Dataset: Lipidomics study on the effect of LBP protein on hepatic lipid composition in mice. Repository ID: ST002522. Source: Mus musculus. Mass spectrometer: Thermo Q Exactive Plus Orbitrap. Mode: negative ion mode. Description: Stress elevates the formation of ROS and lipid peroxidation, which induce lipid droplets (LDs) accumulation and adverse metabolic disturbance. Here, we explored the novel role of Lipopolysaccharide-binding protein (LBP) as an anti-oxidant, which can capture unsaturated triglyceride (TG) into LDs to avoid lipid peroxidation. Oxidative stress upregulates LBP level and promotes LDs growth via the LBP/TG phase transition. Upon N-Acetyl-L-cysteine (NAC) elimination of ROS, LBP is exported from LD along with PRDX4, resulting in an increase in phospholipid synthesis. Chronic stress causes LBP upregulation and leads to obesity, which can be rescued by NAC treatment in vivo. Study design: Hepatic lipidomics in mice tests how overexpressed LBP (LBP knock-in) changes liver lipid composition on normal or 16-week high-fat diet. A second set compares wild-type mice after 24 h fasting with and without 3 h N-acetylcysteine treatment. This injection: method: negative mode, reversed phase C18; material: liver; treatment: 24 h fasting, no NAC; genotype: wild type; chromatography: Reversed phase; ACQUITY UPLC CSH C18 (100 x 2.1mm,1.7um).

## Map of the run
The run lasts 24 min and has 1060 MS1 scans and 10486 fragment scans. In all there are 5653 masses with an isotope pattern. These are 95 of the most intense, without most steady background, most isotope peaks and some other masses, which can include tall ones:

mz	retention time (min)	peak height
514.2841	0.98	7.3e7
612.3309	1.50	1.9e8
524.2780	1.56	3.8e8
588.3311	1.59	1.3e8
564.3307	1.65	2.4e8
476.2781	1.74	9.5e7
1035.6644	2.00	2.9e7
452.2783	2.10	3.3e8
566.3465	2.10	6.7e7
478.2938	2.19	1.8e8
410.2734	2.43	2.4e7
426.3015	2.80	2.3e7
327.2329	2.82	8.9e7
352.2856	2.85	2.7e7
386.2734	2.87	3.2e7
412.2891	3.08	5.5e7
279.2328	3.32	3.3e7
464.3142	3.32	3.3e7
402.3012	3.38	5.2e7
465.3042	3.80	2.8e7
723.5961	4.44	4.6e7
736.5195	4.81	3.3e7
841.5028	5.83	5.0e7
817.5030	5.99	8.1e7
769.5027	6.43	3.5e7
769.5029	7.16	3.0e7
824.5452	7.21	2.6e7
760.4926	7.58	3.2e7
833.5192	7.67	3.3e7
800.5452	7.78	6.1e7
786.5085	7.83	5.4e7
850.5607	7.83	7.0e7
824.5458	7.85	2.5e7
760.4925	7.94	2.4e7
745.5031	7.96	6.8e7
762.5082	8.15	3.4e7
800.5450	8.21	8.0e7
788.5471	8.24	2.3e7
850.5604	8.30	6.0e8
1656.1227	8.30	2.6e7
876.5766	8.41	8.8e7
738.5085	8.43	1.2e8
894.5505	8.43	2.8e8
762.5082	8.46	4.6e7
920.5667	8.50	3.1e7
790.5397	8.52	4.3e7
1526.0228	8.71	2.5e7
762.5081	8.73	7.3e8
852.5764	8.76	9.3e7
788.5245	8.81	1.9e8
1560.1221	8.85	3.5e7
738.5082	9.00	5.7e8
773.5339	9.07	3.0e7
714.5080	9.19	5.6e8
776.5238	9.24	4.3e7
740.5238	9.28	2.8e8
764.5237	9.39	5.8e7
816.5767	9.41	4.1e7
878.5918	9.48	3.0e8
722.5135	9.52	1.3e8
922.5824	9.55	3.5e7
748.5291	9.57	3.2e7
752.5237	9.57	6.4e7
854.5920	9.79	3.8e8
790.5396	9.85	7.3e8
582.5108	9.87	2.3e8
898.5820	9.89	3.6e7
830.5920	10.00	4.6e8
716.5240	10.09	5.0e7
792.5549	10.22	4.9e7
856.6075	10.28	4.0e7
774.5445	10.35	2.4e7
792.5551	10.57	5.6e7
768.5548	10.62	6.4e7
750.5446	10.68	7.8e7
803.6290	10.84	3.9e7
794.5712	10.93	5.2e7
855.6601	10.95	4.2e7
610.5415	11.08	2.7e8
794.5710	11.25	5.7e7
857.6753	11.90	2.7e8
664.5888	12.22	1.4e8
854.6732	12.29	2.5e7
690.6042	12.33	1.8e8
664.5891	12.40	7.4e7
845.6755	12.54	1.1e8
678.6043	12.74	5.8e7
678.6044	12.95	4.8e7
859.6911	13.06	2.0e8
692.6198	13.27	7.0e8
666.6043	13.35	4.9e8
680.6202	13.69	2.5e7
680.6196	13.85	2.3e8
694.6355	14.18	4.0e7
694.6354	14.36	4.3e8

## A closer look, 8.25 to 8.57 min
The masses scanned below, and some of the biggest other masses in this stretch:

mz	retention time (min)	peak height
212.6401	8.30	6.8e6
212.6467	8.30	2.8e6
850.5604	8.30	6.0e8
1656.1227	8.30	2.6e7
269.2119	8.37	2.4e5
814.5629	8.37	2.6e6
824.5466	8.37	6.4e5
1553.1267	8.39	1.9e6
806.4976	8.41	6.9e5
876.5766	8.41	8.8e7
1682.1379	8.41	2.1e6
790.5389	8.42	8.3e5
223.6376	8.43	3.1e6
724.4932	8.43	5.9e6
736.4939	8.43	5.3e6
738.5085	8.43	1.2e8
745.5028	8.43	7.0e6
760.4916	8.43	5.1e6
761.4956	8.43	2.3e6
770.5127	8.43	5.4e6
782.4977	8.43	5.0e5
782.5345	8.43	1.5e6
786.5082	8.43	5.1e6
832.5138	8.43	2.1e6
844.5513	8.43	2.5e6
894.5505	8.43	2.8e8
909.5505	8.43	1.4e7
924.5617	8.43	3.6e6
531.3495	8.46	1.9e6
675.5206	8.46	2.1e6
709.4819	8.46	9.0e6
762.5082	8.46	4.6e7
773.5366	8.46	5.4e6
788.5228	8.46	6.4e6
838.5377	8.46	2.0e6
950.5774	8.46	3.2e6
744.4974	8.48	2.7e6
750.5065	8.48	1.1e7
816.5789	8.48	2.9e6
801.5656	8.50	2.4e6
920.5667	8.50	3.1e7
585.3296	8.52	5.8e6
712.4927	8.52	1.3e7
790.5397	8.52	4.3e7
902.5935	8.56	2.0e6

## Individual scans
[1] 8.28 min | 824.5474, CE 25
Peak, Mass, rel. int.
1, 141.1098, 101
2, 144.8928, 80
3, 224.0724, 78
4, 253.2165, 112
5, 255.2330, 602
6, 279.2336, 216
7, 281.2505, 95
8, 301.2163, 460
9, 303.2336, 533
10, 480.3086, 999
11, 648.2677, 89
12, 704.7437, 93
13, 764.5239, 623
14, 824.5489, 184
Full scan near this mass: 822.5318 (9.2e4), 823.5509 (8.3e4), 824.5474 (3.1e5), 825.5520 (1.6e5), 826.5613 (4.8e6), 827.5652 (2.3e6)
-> [M+HCOO]- of PC 16:0_20:5, C44H78NO8P (rule-based lipid annotation). Double-bond positions are not determined.
Peaks: 224.0724 C14H10NO2-; 253.2165 C16H29O2-; 255.2330 C16H31O2-; 279.2336 C18H31O2-; 301.2163 C20H29O2-; 303.2336 C20H31O2-; 480.3086 C23H47NO7P-; 764.5239 C43H75NO8P- (C2H4O2 lost); 824.5489 precursor

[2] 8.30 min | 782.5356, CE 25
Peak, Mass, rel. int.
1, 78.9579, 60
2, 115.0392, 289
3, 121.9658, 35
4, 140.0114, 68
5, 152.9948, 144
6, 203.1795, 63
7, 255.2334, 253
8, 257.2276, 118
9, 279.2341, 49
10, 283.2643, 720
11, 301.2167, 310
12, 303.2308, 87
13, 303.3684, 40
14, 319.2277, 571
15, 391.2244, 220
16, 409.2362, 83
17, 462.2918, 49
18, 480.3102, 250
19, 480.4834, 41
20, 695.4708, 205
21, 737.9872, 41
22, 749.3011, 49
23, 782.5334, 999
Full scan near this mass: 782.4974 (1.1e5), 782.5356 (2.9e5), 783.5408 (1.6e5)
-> Likely formula C43H78NO9P ([M-H]-, ion C43H77NO9P-). Likely class: Glycerophospholipids.
Peaks: 115.0392 C5H7O3-; 140.0114 C2H7NO4P-; 152.9948 C3H6O5P-; 203.1795 C15H23-; 255.2334 C16H31O2-; 257.2276 C19H29-; 283.2643 C18H35O2-; 301.2167 C20H29O2-; 319.2277 C20H31O3-; 391.2244 C19H36O6P-; 409.2362 C19H38O7P-; 480.3102 C23H47NO7P-; 782.5334 precursor

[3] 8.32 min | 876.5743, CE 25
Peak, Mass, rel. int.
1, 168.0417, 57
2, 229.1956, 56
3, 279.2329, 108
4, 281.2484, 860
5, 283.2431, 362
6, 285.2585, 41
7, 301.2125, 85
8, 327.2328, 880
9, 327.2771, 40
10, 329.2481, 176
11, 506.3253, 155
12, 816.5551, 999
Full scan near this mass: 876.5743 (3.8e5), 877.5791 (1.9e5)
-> [M+HCOO]- of PC 18:1_22:6, C48H82NO8P (rule-based lipid annotation). Double-bond positions are not determined.
Peaks: 229.1956 C17H25-; 279.2329 C18H31O2-; 281.2484 C18H33O2-; 283.2431 C21H31-; 285.2585 C21H33-; 327.2328 C22H31O2-; 329.2481 C22H33O2-; 506.3253 C25H49NO7P-; 816.5551 C47H79NO8P- (C2H4O2 lost)

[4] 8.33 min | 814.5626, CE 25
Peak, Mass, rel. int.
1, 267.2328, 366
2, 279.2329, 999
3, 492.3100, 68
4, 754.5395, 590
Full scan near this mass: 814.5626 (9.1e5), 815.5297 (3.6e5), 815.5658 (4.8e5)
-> phosphatidylcholine; PC 17:1_18:2; C43H80NO8P; [M+HCOO]-. Chain lengths come from the fragments; sn-positions and double-bond positions are open.
Peaks: 267.2328 C17H31O2-; 279.2329 C18H31O2-; 492.3100 C24H47NO7P-; 754.5395 C42H77NO8P- (C2H4O2 lost)

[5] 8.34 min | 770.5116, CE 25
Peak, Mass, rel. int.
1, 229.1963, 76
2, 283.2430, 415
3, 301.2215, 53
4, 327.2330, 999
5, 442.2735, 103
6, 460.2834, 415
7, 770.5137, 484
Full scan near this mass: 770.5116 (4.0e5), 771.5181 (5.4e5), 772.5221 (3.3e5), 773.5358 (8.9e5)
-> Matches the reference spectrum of PE O-40:9: C45H74NO7P, ion [M-H]-. Class: ether phosphatidylethanolamine.
Peaks: 229.1963 C17H25-; 283.2430 C21H31-; 327.2330 C22H31O2-; 442.2735 C23H41NO5P-; 460.2834 C23H43NO6P-; 770.5137 precursor

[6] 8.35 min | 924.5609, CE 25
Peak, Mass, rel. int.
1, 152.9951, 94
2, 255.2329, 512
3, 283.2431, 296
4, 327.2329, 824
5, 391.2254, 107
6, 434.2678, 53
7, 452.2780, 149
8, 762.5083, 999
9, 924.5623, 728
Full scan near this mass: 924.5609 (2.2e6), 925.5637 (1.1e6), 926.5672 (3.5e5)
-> Tentatively CCC=CCC=CCC=CCC=CCC=CCC=CCCC(=O)OC(COC(=O)CCCCCCCCCCCCCCC)COP(=O)(O)OCCNCC1(O)OCC(O)C(O)C1O or a related isomer (C49H84NO13P, [M-H]-).
Peaks: 152.9951 C3H6O5P-; 255.2329 C16H31O2-; 283.2431 C21H31-; 327.2329 C22H31O2-; 391.2254 C19H36O6P-; 434.2678 C21H41NO6P-; 452.2780 C21H43NO7P-; 762.5083 C43H73NO8P- (C6H10O5 lost); 924.5623 precursor

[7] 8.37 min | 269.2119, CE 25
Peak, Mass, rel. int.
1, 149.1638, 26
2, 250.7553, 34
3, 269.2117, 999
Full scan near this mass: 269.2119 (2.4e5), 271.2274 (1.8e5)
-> Ion formula C16H29O3-; adduct and structure open. A better scan would help confirm this.

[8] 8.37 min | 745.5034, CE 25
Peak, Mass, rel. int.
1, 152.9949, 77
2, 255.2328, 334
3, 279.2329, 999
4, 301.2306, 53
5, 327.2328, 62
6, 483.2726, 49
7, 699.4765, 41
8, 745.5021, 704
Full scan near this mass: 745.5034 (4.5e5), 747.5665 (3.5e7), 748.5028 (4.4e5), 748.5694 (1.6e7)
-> [M-H]- of PG 16:0_18:2, C40H75O10P (rule-based lipid annotation). Double-bond positions are not determined.
Peaks: 152.9949 C3H6O5P-; 255.2328 C16H31O2-; 279.2329 C18H31O2-; 327.2328 C22H31O2-; 483.2726 C22H44O9P-; 745.5021 precursor

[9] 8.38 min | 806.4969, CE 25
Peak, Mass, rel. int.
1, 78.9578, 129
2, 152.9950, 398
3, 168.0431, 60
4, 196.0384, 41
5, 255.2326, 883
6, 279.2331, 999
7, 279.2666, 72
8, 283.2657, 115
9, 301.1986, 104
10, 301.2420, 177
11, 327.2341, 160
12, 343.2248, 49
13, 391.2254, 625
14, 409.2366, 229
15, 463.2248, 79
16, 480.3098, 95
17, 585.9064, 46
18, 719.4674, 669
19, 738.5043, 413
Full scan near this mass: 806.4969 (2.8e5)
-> The fragments point to phosphatidylserine: PS 16:0_22:6, C44H74NO10P, [M-H]-.
Peaks: 152.9950 C3H6O5P-; 168.0431 C4H11NO4P-; 196.0384 C5H11NO5P-; 255.2326 C16H31O2-; 279.2331 C18H31O2-; 343.2248 C15H36O6P-; 391.2254 C19H36O6P-; 409.2366 C19H38O7P-; 463.2248 C25H36O6P-; 480.3098 C23H47NO7P-

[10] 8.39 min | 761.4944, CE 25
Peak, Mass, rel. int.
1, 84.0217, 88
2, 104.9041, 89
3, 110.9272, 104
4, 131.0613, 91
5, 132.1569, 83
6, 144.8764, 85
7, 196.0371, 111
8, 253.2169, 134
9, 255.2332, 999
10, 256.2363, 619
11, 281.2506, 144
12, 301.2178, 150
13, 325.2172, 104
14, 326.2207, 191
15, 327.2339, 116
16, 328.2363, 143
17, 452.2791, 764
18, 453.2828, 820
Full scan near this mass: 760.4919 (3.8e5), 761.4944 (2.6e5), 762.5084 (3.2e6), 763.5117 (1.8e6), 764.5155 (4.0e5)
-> Probably PE 38:7, C43H72NO8P, as [M-H]-. What was isolated is the M+1 isotope of that ion.

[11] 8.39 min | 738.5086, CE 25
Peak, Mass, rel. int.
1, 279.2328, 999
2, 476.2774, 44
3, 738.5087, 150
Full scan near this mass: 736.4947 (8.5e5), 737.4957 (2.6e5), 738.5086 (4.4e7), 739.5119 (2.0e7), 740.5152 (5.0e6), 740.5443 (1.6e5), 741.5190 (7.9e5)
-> [M-H]- of PE 18:2_18:2, C41H74NO8P (rule-based lipid annotation).
Peaks: 279.2328 C18H31O2-; 476.2774 C23H43NO7P-; 738.5087 precursor

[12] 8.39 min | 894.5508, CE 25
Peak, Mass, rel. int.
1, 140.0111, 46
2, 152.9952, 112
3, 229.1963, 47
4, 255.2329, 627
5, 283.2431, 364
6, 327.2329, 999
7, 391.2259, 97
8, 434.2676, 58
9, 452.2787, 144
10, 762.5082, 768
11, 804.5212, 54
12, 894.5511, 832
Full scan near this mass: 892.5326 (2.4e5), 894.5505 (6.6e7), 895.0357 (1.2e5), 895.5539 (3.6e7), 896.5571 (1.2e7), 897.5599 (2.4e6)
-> Likely formula C48H82NO12P ([M-H]-, ion C48H81NO12P-). Likely class: Glycerophospholipids.
Peaks: 140.0111 C2H7NO4P-; 152.9952 C3H6O5P-; 229.1963 C17H25-; 255.2329 C16H31O2-; 283.2431 C21H31-; 327.2329 C22H31O2-; 391.2259 C19H36O6P-; 434.2676 C21H41NO6P-; 452.2787 C21H43NO7P-; 762.5082 C43H73NO8P- (C5H8O4 lost); 894.5511 precursor

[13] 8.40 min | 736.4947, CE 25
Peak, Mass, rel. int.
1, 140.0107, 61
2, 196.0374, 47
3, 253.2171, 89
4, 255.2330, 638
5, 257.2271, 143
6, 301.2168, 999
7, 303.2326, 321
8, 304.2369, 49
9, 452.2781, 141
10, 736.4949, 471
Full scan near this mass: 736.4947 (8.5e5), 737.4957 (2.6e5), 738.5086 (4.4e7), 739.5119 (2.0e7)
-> Level 3: PE 16:0_20:5 | C41H72NO8P | [M-H]-.
Peaks: 196.0374 C5H11NO5P-; 253.2171 C16H29O2-; 255.2330 C16H31O2-; 257.2271 C19H29-; 301.2168 C20H29O2-; 303.2326 C20H31O2-; 452.2781 C21H43NO7P-; 736.4949 precursor

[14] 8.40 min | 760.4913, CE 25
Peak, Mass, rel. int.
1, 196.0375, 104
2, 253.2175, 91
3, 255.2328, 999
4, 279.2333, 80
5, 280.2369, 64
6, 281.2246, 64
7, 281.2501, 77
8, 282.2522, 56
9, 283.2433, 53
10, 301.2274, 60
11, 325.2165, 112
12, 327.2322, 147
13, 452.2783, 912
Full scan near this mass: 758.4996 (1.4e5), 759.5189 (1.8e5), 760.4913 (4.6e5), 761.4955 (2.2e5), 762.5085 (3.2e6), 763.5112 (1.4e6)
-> Elutes with scan 11, and the two masses fit one molecule, C41H74NO8P, as [M-H]- there and [M+Na-2H]- here. [M+Na-2H]- of PE 36:4, C41H74NO8P. This ion alone may not settle the call.
Peaks: 253.2175 C16H29O2-; 255.2328 C16H31O2-; 279.2333 C18H31O2-; 283.2433 C21H31-; 325.2165 C22H29O2-; 327.2322 C22H31O2-

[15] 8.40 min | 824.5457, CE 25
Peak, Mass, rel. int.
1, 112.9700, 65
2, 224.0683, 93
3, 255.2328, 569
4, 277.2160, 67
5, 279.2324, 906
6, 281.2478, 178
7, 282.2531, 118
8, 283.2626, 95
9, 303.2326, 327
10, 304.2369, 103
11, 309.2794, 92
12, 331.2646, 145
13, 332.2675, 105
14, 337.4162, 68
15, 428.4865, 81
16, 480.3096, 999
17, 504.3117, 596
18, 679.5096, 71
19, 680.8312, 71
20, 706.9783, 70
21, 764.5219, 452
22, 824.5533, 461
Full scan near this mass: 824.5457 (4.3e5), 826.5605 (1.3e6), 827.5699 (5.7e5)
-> Lipid: PC 18:2_18:3 (C44H78NO8P, [M+HCOO]-).
Peaks: 224.0683 C7H15NO5P-; 255.2328 C16H31O2-; 279.2324 C18H31O2-; 281.2478 C18H33O2-; 303.2326 C20H31O2-; 309.2794 C20H37O2-; 331.2646 C22H35O2-; 480.3096 C23H47NO7P-; 764.5219 C43H75NO8P- (C2H4O2 lost); 824.5533 precursor

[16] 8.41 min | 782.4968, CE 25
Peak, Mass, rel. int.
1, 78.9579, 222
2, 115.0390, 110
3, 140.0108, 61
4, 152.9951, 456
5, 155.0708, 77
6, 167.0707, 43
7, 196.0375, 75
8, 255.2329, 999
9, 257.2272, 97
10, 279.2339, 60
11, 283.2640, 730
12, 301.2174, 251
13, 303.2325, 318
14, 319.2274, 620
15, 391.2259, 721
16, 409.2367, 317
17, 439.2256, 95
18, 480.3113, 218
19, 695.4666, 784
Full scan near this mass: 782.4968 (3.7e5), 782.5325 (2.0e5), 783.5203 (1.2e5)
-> Comes out with scan 13, and together they fit one molecule, C41H72NO8P, as [M-H]- there and [M+HCOO]- here. From this scan alone: The fragments point to phosphatidylserine: PS 16:0_20:4, C42H74NO10P, [M-H]-.
Peaks: 115.0390 C5H7O3-; 140.0108 C2H7NO4P-; 152.9951 C3H6O5P-; 155.0708 C8H11O3-; 167.0707 C9H11O3-; 196.0375 C5H11NO5P-; 255.2329 C16H31O2-; 257.2272 C19H29-; 283.2640 C18H35O2-; 301.2174 C20H29O2-; 303.2325 C20H31O2-; 319.2274 C20H31O3-; 391.2259 C19H36O6P-; 409.2367 C19H38O7P-; 439.2256 C23H36O6P-; 695.4666 C39H68O8P- (C3H5NO2 lost)

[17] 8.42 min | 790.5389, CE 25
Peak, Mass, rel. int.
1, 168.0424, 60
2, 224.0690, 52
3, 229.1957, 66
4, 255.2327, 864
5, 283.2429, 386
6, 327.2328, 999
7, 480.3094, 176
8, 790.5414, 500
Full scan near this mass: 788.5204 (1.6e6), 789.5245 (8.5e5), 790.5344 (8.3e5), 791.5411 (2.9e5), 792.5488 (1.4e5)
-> Ion formula C45H77NO8P-; adduct and structure open.
Peaks: 168.0424 C4H11NO4P-; 224.0690 C7H15NO5P-; 229.1957 C17H25-; 255.2327 C16H31O2-; 283.2429 C21H31-; 327.2328 C22H31O2-; 480.3094 C23H47NO7P-; 790.5414 precursor

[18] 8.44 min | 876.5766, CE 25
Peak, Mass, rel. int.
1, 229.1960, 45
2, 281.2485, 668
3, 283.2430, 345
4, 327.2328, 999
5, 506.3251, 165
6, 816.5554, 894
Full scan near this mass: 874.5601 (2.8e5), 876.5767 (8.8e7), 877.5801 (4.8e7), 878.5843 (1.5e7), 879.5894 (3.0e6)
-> phosphatidylcholine; PC 18:1_22:6; C48H82NO8P; [M+HCOO]-.
Peaks: 229.1960 C17H25-; 281.2485 C18H33O2-; 283.2430 C21H31-; 327.2328 C22H31O2-; 506.3251 C25H49NO7P-; 816.5554 C47H79NO8P- (C2H4O2 lost)

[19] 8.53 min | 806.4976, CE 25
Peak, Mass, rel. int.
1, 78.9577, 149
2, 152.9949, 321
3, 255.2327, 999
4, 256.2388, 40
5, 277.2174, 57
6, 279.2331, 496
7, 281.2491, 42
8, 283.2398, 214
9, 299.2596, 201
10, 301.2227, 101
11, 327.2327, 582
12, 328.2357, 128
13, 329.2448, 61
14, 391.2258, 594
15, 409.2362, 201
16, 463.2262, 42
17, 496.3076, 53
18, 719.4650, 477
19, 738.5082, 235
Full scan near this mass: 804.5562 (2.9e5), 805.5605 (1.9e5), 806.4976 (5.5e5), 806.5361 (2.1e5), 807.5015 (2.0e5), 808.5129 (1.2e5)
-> Appears at about the same time as scan 11, and the two masses fit one molecule, C41H74NO8P, as [M-H]- there and [M-H+HCOONa]- here. From this scan alone: Level 3: PS 16:0_22:6 | C44H74NO10P | [M-H]-.
Peaks: 152.9949 C3H6O5P-; 255.2327 C16H31O2-; 277.2174 C18H29O2-; 279.2331 C18H31O2-; 281.2491 C18H33O2-; 299.2596 C18H35O3-; 327.2327 C22H31O2-; 391.2258 C19H36O6P-; 409.2362 C19H38O7P-; 463.2262 C25H36O6P-; 496.3076 C30H42NO5-; 719.4650 C41H68O8P- (C3H5NO2 lost)

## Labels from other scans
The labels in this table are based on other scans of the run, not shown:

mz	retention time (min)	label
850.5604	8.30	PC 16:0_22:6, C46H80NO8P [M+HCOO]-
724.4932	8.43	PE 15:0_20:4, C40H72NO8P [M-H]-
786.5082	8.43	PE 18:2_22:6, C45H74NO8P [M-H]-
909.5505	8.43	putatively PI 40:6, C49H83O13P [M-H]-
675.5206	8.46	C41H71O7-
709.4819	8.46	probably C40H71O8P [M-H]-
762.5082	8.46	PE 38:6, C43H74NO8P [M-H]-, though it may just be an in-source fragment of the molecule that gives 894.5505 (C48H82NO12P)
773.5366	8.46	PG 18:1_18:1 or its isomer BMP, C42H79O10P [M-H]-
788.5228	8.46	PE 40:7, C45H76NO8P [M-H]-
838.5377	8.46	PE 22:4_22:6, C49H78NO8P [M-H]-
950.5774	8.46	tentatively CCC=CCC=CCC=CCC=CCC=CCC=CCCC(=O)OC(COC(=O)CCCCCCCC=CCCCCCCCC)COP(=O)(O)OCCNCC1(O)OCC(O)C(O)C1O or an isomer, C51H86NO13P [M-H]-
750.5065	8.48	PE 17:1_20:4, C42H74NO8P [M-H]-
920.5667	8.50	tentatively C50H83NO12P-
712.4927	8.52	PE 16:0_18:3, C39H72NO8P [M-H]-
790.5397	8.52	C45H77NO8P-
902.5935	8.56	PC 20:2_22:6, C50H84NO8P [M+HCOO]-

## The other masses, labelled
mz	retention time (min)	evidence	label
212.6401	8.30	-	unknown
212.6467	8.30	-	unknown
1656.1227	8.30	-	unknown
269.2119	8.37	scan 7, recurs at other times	probably C16H29O3- (perhaps background, or a peak's tail)
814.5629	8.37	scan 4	PC 17:1_18:2, C43H80NO8P [M+HCOO]-
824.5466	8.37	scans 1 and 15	PC 16:0_20:5, C44H78NO8P [M+HCOO]-
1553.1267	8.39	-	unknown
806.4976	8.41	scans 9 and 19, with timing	PS 16:0_22:6, C44H74NO10P [M-H]-, though it may just be [M-H+HCOONa]- of the molecule that gives 738.5085 (PE 18:2_18:2)
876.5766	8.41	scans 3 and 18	PC 18:1_22:6, C48H82NO8P [M+HCOO]-
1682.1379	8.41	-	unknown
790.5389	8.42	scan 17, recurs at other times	C45H77NO8P- (perhaps background, or a peak's tail)
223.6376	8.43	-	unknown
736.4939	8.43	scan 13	PE 16:0_20:5, C41H72NO8P [M-H]-
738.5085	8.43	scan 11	PE 18:2_18:2, C41H74NO8P [M-H]-
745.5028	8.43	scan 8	PG 16:0_18:2 or its isomer BMP, C40H75O10P [M-H]-
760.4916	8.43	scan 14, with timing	probably [M+Na-2H]- of the molecule that gives 738.5085 (PE 18:2_18:2)
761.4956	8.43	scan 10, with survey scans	probably an isotope peak of 760.4916
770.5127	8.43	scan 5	putatively PE O-40:9, C45H74NO7P [M-H]-
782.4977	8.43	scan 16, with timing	PS 16:0_20:4, C42H74NO10P [M-H]-, though it may just be [M+HCOO]- of the molecule that gives 736.4939 (PE 16:0_20:5)
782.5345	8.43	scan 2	probably C43H78NO9P [M-H]-
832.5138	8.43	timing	probably [M+HCOO]- of the molecule that gives 786.5082 (PE 18:2_22:6)
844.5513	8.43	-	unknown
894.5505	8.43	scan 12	probably C48H82NO12P [M-H]-
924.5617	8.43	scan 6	tentatively CCC=CCC=CCC=CCC=CCC=CCC=CCCC(=O)OC(COC(=O)CCCCCCCCCCCCCCC)COP(=O)(O)OCCNCC1(O)OCC(O)C(O)C1O or an isomer, C49H84NO13P [M-H]-
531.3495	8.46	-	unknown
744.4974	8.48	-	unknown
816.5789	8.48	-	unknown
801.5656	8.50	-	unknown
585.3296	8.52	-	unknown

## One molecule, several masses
- At 8.43 min, 2 masses probably come from one molecule, PE 18:2_18:2 (C41H74NO8P): 738.5085 [M-H]- and 760.4916 [M+Na-2H]-.
- At 8.43 min, 2 masses probably come from one molecule, PE 18:2_22:6 (C45H74NO8P): 786.5082 [M-H]- and 832.5138 [M+HCOO]-.